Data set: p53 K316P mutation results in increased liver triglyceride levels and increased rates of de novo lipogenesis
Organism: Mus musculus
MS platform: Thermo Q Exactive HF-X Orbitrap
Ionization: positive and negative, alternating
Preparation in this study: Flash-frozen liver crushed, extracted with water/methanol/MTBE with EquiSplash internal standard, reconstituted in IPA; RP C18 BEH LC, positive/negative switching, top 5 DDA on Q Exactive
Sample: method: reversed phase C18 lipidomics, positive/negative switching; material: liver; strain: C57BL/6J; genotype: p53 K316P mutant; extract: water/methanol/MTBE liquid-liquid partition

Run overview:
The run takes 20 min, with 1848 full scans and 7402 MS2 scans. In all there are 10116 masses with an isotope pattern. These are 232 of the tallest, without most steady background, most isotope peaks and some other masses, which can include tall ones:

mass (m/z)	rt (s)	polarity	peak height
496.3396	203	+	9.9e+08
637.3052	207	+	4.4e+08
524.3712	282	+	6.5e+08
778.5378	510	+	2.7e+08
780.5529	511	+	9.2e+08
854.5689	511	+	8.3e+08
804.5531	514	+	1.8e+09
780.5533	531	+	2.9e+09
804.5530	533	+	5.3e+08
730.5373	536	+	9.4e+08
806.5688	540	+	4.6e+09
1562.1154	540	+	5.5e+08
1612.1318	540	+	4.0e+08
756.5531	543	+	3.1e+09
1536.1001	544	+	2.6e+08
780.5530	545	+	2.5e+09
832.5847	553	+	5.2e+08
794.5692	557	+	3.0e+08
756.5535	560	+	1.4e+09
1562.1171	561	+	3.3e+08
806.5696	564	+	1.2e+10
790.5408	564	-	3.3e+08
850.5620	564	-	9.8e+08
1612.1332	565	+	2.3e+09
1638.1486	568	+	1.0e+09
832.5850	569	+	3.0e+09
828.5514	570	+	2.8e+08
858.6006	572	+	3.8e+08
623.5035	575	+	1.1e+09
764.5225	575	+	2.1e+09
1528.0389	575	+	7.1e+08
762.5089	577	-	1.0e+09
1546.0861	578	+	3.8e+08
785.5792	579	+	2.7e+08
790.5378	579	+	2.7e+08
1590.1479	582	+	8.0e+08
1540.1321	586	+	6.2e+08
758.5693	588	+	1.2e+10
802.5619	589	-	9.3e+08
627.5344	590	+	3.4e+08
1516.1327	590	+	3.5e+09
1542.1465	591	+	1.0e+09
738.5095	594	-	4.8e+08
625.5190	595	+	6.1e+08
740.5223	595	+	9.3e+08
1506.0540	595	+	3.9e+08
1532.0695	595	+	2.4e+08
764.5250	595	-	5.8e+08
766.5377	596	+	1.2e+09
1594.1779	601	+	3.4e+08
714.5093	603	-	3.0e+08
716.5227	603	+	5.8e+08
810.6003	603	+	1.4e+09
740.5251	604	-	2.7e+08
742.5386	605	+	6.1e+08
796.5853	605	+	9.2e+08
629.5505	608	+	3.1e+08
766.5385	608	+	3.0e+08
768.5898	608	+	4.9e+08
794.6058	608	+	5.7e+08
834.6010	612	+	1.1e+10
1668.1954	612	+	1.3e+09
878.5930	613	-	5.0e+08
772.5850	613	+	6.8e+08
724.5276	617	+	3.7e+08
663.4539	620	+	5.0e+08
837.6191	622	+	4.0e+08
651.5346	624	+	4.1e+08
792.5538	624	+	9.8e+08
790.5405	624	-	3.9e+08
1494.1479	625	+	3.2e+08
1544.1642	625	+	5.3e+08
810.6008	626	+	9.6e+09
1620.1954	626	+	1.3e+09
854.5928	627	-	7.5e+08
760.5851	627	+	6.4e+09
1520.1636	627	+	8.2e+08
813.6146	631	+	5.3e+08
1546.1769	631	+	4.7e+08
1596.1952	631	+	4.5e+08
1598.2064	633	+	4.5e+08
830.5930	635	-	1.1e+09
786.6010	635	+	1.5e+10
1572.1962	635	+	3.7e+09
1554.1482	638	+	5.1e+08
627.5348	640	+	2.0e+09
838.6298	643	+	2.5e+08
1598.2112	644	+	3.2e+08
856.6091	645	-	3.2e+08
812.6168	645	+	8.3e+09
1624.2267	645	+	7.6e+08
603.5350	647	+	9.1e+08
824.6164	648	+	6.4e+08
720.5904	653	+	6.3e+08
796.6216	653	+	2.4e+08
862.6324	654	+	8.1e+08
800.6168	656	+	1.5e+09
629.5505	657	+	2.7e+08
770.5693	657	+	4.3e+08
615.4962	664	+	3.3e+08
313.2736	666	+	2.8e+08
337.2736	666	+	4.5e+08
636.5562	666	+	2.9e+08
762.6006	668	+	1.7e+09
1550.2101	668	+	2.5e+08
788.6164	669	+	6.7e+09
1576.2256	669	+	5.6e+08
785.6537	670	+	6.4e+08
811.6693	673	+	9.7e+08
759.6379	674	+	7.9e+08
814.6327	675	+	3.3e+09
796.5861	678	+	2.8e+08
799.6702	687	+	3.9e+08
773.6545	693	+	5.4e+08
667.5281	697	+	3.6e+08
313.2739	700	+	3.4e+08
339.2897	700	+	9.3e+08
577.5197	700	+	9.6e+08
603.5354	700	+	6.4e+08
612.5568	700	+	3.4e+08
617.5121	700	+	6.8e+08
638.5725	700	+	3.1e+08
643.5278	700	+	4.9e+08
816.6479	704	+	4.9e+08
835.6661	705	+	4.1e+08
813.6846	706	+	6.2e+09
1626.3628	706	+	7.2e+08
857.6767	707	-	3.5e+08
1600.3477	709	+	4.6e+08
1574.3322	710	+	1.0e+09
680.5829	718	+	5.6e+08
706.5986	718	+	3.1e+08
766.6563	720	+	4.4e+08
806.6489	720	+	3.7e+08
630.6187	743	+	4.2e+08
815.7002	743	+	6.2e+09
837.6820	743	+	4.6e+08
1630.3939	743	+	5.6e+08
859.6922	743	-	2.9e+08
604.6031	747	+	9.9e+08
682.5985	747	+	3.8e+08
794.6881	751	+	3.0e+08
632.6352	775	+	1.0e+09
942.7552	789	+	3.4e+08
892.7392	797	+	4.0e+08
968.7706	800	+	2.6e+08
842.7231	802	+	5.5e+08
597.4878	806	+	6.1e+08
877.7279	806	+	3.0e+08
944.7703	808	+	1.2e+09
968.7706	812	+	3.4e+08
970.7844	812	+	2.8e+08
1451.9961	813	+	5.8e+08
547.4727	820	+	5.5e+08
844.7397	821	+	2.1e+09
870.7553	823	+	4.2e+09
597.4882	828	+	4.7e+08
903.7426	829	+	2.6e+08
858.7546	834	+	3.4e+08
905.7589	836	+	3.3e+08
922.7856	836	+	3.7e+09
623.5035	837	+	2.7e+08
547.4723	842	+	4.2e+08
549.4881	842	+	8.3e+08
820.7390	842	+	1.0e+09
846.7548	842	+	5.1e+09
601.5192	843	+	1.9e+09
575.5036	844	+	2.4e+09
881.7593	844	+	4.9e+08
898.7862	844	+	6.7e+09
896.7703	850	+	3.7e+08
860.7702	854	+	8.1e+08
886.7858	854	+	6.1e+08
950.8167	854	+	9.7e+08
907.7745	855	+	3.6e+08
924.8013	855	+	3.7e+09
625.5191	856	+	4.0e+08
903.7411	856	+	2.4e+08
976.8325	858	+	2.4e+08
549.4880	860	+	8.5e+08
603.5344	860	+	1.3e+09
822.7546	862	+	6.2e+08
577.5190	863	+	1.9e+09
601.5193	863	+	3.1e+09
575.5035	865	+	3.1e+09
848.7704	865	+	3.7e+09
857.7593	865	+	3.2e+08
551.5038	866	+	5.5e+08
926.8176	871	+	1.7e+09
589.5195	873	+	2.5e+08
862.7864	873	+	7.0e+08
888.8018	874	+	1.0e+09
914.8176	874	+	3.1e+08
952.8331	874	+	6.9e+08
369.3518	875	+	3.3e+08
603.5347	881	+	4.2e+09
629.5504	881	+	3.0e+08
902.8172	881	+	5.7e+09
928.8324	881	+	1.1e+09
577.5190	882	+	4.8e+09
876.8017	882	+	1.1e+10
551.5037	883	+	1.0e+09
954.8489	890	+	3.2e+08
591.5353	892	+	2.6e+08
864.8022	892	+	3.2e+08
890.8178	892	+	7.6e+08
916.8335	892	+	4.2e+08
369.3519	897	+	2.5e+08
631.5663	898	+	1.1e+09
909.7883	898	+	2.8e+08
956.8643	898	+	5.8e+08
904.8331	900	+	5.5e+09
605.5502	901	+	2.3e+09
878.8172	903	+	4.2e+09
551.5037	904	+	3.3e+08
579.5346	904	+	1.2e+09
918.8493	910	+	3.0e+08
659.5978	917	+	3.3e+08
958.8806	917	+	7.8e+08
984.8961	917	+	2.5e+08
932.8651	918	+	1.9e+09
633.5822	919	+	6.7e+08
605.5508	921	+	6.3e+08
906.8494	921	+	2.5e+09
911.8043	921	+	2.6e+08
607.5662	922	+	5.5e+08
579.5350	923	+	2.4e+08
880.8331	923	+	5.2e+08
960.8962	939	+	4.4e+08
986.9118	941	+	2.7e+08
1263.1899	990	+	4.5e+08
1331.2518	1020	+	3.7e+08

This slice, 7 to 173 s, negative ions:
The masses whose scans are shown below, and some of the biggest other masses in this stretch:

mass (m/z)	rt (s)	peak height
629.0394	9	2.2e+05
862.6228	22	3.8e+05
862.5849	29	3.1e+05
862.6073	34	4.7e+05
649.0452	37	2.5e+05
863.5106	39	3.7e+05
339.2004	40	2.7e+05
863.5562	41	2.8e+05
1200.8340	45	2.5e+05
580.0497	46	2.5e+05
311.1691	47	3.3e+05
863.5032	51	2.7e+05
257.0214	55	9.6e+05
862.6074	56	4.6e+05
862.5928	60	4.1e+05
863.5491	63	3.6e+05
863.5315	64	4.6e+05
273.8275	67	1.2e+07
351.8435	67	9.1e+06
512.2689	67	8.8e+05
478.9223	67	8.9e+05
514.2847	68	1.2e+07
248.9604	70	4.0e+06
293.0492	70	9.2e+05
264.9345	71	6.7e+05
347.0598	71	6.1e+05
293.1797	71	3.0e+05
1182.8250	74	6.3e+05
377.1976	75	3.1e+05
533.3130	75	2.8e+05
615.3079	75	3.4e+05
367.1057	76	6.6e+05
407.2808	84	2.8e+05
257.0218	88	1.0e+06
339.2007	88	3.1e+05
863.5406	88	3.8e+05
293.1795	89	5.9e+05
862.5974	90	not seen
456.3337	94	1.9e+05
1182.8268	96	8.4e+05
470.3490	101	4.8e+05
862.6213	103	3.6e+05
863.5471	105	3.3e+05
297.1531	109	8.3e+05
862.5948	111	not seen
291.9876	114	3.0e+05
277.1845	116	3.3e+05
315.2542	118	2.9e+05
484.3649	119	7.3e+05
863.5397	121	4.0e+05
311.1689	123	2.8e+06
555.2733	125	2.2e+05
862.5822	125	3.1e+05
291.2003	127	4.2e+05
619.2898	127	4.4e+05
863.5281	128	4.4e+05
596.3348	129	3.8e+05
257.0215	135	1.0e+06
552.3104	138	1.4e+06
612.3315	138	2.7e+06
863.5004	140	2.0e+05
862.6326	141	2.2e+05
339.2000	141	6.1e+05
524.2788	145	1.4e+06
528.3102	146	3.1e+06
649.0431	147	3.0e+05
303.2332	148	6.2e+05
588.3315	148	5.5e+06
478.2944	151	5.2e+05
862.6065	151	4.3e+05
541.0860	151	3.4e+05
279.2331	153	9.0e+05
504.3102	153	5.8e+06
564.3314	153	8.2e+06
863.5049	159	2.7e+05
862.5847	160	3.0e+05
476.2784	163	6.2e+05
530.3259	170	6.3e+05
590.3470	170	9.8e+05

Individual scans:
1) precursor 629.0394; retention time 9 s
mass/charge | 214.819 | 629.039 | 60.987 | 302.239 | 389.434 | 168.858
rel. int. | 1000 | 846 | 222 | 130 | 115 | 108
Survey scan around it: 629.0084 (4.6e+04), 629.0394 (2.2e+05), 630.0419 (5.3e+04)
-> Likely inorganic or metal-containing ion. (p = 0.65)

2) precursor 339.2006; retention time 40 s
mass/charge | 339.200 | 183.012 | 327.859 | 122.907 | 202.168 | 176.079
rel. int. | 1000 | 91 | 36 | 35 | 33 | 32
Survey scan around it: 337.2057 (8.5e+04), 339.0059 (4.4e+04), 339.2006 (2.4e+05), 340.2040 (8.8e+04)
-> Best ion formula, uncertain: C19H31O3S-. A better scan would help confirm this.

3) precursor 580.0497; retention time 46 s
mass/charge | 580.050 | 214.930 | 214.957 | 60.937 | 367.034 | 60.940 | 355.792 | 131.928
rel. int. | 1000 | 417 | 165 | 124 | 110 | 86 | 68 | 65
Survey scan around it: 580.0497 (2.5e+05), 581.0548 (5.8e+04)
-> Likely inorganic or metal-containing ion. (p = 0.80)

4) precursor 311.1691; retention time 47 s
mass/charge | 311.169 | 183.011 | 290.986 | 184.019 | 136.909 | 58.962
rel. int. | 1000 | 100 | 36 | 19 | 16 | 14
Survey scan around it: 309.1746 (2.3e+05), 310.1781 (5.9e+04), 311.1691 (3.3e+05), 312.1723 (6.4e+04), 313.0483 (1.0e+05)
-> Best ion formula, uncertain: C17H27O3S-.

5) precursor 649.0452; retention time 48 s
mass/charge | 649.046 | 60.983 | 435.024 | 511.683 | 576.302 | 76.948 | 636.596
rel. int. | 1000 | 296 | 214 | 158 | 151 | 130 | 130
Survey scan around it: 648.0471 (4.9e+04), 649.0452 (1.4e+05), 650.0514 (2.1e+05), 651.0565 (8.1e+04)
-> Likely inorganic or metal-containing ion. (p = 0.65)

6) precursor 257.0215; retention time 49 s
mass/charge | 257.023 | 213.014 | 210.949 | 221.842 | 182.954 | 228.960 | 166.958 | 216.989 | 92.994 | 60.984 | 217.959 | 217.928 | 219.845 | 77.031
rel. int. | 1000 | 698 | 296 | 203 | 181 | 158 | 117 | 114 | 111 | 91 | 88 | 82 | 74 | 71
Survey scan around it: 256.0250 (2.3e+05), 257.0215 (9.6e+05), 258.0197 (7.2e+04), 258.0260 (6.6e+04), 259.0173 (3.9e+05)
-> Probably not a sample metabolite as such: nickel adduct ion, NiC6H16N2O3Cl-. (p = 0.73)

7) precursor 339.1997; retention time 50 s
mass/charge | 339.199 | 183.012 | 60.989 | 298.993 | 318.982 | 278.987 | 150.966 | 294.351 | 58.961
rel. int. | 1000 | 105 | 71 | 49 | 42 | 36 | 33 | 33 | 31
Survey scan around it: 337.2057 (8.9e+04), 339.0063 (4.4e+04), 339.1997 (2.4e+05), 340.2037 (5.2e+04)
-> Best ion formula, uncertain: C19H31O3S-. A better scan would help confirm this.

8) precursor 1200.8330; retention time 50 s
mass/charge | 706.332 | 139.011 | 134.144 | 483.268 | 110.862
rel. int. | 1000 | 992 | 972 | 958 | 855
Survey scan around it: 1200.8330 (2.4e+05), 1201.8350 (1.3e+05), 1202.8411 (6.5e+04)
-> Best ion formula, uncertain: C62H110N11O12-.

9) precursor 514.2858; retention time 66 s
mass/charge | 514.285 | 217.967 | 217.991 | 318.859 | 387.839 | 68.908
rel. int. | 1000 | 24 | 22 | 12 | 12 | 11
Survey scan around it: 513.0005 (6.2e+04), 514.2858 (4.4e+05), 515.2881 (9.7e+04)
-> Best ion formula, uncertain: C26H44NO7S-. A better scan would help confirm this.

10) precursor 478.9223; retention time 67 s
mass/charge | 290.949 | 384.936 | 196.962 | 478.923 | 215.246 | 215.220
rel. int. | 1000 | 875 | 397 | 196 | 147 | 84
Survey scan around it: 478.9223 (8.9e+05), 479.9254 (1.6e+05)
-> Likely inorganic or metal-containing ion. (p = 0.80)

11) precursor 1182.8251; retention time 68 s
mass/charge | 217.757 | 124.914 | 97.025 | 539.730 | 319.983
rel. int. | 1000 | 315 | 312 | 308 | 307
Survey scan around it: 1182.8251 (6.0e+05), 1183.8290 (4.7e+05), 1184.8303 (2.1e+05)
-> Best ion formula, uncertain: C62H108N11O11-. This ion alone may not settle the call. Some main peaks are unassigned, so the spectrum may be mixed.

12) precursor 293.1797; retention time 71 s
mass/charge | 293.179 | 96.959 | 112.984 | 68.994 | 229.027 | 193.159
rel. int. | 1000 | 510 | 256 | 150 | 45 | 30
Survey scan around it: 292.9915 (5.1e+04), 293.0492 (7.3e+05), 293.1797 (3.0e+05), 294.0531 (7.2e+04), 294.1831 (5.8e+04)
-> Ion formula C14H29O4S-; adduct and structure open. A better scan would help confirm this. The spectrum may be mixed.

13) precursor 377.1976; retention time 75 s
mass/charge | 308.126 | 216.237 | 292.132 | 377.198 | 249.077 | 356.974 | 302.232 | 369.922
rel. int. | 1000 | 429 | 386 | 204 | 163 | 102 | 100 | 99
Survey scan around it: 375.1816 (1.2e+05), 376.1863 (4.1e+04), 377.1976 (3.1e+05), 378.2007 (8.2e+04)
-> Best ion formula, uncertain: C21H29O6-.

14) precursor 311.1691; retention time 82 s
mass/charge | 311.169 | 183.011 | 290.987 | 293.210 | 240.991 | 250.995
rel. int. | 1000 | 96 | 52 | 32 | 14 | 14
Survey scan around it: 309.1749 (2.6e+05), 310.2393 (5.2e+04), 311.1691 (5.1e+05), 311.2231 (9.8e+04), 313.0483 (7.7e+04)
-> Ion formula C17H27O3S-; adduct and structure open. A better scan would help confirm this.

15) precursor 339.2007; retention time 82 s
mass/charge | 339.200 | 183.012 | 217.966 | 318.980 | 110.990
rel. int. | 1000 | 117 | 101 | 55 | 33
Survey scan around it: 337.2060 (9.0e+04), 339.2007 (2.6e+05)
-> Best ion formula, uncertain: C19H31O3S-. A better scan would help confirm this.

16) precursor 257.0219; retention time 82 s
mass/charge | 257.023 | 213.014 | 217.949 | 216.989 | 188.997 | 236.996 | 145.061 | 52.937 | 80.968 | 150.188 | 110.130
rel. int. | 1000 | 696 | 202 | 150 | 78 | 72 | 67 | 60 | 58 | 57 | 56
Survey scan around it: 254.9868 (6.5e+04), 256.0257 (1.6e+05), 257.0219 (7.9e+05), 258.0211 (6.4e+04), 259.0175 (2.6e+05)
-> Probably not a sample metabolite as such: nickel adduct ion, NiC6H16N2O3Cl-. A better scan would help confirm this. (p = 0.71)

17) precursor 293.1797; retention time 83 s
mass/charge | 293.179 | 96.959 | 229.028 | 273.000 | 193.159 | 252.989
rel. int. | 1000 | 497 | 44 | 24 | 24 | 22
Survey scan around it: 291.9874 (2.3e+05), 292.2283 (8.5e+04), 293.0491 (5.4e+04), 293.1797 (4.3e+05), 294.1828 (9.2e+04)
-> Ion C14H29O4S-, likely [M-H]- of C14H30O4S; structure open.

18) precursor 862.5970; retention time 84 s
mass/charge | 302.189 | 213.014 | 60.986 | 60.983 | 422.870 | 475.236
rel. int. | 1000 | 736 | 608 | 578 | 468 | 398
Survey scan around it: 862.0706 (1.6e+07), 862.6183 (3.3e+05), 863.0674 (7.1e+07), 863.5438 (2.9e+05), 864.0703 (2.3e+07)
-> Likely the lipid PC O-40:7 (C48H84NO7P, [M+HCOO]-).

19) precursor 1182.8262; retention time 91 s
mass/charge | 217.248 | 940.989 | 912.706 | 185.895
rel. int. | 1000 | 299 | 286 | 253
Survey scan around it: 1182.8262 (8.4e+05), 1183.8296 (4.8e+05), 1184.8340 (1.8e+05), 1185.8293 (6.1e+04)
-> Best ion formula, uncertain: C62H108N11O11-. This ion alone may not settle the call. Some main peaks are unassigned, so the spectrum may be mixed.

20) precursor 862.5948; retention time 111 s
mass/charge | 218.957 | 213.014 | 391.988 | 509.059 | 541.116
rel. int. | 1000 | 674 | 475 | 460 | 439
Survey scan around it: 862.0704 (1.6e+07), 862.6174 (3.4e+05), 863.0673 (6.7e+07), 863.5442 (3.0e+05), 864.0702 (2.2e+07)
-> Best ion formula, uncertain: C49H85NO9P-. A better scan would help confirm this.

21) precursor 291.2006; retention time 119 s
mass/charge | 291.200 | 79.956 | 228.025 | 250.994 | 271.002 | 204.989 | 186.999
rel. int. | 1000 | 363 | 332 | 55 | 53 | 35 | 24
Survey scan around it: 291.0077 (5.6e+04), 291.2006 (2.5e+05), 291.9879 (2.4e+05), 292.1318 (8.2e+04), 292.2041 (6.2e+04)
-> Best ion formula, uncertain: C15H31O3S-. This ion alone may not settle the call.

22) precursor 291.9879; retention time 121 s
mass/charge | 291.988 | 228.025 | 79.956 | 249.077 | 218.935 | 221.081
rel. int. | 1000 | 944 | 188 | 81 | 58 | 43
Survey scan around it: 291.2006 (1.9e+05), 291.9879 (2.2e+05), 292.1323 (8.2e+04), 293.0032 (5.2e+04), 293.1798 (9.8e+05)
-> Ion C8H4F6NO2S-, likely [M-H]- of C8H5F6NO2S; structure open. A better scan would help confirm this. (p = 0.70).
Chance of each structure for C8H5F6NO2S [M-H]-: 7% 3,5-bis(trifluoromethyl)benzenesulfonamide, NS(=O)(=O)c1cc(C(F)(F)F)cc(C(F)(F)F)c1; 4% 1-(sulfinoamino)-3,5-bis(trifluoromethyl)benzene, O=S(O)Nc1cc(C(F)(F)F)cc(C(F)(F)F)c1; 89% not listed
Peaks: m/z 228.025 C8H4F6N-; m/z 291.988 precursor

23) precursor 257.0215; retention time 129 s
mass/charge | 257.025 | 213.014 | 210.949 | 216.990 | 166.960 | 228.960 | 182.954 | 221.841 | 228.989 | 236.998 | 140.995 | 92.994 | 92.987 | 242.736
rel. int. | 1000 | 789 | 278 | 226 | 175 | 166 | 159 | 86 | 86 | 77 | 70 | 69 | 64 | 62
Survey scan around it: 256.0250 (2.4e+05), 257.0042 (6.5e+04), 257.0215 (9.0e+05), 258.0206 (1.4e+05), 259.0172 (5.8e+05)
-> Probably not a sample metabolite as such: nickel adduct ion, NiC6H16N2O3Cl-. (p = 0.73)

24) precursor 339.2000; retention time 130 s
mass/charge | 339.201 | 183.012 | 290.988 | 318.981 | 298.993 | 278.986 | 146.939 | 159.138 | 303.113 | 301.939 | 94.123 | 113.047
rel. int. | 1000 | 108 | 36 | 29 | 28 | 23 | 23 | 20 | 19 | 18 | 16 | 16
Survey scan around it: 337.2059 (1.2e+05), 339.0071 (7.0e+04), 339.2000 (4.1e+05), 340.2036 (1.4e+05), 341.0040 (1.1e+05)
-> Ion C19H31O3S-, likely [M-H]- of C19H32O3S; structure open.

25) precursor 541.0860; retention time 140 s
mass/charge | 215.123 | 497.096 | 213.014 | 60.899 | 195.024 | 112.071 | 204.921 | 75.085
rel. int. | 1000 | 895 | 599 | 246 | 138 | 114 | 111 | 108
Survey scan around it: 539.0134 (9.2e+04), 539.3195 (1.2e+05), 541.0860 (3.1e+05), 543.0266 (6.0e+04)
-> Tentative formulas, best first: C24H21N4O7S2- 0.08.

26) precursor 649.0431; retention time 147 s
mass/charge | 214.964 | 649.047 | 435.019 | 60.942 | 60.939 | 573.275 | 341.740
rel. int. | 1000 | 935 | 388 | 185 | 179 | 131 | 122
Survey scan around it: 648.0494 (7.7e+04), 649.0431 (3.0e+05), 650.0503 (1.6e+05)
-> Likely inorganic or metal-containing ion. (p = 0.65)

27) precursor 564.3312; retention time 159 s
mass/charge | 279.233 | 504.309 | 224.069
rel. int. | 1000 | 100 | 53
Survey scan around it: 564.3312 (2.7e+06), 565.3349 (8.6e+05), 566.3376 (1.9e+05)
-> [M+HCOO]- of LPC 18:2, C26H50NO7P (rule-based lipid annotation). Double-bond position and branching are not determined.
Peaks: m/z 224.069 C7H15NO5P-; m/z 504.309 C25H47NO7P-

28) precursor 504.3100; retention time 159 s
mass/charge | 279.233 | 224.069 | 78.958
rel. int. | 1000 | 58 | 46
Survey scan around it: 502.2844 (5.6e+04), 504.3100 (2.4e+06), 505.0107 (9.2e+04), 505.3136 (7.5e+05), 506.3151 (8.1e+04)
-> Elutes with scan 27, whose fragments include this mass, so it may be a piece broken off in the ion source. Without that clue: Ion C25H47NO7P-, likely [M-H]- of C25H48NO7P; structure open. (p = 0.99). Likely class: Glycerophospholipids.
Chance of each structure for C25H48NO7P [M-H]-: 13% CCCCCC=CCC=CCCCCCCCC(=O)OCC(O)COP(=O)(O)OCCN(C)C (in silico); 13% CCCCCC=CCC=CCCCCCCCC(=O)OC(CO)COP(=O)(O)OCCN(C)C; 74% not listed
Peaks: m/z 279.233 C18H31O2-

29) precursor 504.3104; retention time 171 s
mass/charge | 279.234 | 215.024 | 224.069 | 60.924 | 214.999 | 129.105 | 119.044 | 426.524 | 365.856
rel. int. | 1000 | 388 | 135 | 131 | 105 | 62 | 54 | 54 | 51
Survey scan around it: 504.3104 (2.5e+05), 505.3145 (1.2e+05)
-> This mass peaks at the same time as that of scan 27, whose fragments include this mass, so it may be a piece formed before the scan. Going by this scan only: Ion C25H47NO7P-, likely [M-H]- of C25H48NO7P; structure open. (p = 0.90). Likely class: Glycerophospholipids.
Chance of each structure for C25H48NO7P [M-H]-: 13% CCCCCC=CCC=CCCCCCCCC(=O)OCC(O)COP(=O)(O)OCCN(C)C (in silico); 13% CCCCCC=CCC=CCCCCCCCC(=O)OC(CO)COP(=O)(O)OCCN(C)C; 74% not listed
Peaks: m/z 279.234 C18H31O2-

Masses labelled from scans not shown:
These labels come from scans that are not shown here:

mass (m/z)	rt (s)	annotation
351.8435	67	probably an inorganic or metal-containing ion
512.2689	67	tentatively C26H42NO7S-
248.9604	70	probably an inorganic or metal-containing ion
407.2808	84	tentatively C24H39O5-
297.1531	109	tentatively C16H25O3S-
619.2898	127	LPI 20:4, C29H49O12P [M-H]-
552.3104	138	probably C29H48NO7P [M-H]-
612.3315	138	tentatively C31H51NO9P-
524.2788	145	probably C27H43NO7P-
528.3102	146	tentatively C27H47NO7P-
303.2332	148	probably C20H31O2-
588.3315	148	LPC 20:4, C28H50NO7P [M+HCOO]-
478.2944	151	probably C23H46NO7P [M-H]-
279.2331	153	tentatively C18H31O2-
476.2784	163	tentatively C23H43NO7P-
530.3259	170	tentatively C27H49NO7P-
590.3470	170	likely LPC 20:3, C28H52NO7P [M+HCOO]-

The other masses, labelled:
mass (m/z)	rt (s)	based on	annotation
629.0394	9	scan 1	probably an inorganic or metal-containing ion
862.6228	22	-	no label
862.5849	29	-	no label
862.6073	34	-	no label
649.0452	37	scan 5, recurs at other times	probably an inorganic or metal-containing ion (perhaps background, or a peak's tail)
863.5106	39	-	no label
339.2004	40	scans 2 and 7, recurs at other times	tentatively C19H31O3S- (perhaps background, or a peak's tail)
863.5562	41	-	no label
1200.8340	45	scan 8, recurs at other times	tentatively C62H110N11O12- (perhaps background, or a peak's tail)
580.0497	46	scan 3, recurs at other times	probably an inorganic or metal-containing ion (perhaps background, or a peak's tail)
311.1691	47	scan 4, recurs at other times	tentatively C17H27O3S- (perhaps background, or a peak's tail)
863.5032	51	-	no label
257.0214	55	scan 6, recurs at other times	probably a nickel adduct ion (perhaps background, or a peak's tail)
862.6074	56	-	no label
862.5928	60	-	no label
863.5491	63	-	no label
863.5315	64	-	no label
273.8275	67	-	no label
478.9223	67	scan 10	probably an inorganic or metal-containing ion
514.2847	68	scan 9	tentatively C26H44NO7S-
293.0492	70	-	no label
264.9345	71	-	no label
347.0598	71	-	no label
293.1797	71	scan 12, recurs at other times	probably C14H29O4S- (the spectrum may be mixed) (perhaps background, or a peak's tail)
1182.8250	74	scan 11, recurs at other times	tentatively C62H108N11O11- (the spectrum may be mixed) (perhaps background, or a peak's tail)
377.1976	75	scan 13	tentatively C21H29O6-
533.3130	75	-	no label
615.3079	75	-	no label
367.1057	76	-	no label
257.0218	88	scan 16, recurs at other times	probably a nickel adduct ion (perhaps background, or a peak's tail)
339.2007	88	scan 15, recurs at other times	tentatively C19H31O3S- (perhaps background, or a peak's tail)
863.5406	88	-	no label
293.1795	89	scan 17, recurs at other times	probably C14H30O4S [M-H]- (perhaps background, or a peak's tail)
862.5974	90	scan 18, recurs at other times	likely PC O-40:7, C48H84NO7P [M+HCOO]- (not in the survey scan, so doubtful) (perhaps background, or a peak's tail)
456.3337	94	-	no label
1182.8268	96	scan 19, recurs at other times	tentatively C62H108N11O11- (the spectrum may be mixed) (perhaps background, or a peak's tail)
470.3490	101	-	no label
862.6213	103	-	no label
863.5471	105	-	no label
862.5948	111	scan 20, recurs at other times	tentatively C49H85NO9P- (not in the survey scan, so doubtful) (perhaps background, or a peak's tail)
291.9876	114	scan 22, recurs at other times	probably C8H5F6NO2S [M-H]- (perhaps background, or a peak's tail)
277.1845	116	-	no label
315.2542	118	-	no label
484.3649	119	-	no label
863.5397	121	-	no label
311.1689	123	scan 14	probably C17H27O3S-
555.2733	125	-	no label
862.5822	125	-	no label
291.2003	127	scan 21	tentatively C15H31O3S-
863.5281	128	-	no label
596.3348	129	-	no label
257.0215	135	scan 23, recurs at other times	probably a nickel adduct ion (perhaps background, or a peak's tail)
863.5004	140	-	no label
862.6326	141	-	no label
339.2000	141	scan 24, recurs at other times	probably C19H32O3S [M-H]- (perhaps background, or a peak's tail)
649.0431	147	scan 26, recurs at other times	probably an inorganic or metal-containing ion (perhaps background, or a peak's tail)
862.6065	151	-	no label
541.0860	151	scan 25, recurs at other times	no label (perhaps background, or a peak's tail)
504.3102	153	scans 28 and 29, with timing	C25H47NO7P-, probably an in-source fragment of the molecule that gives 564.3314 (LPC 18:2)
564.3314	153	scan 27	LPC 18:2, C26H50NO7P [M+HCOO]-
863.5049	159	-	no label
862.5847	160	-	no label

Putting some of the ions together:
- At 153 s, 2 masses probably come from one molecule, LPC 18:2 (C26H50NO7P): 564.3314 [M+HCOO]- and 504.3102 fragment.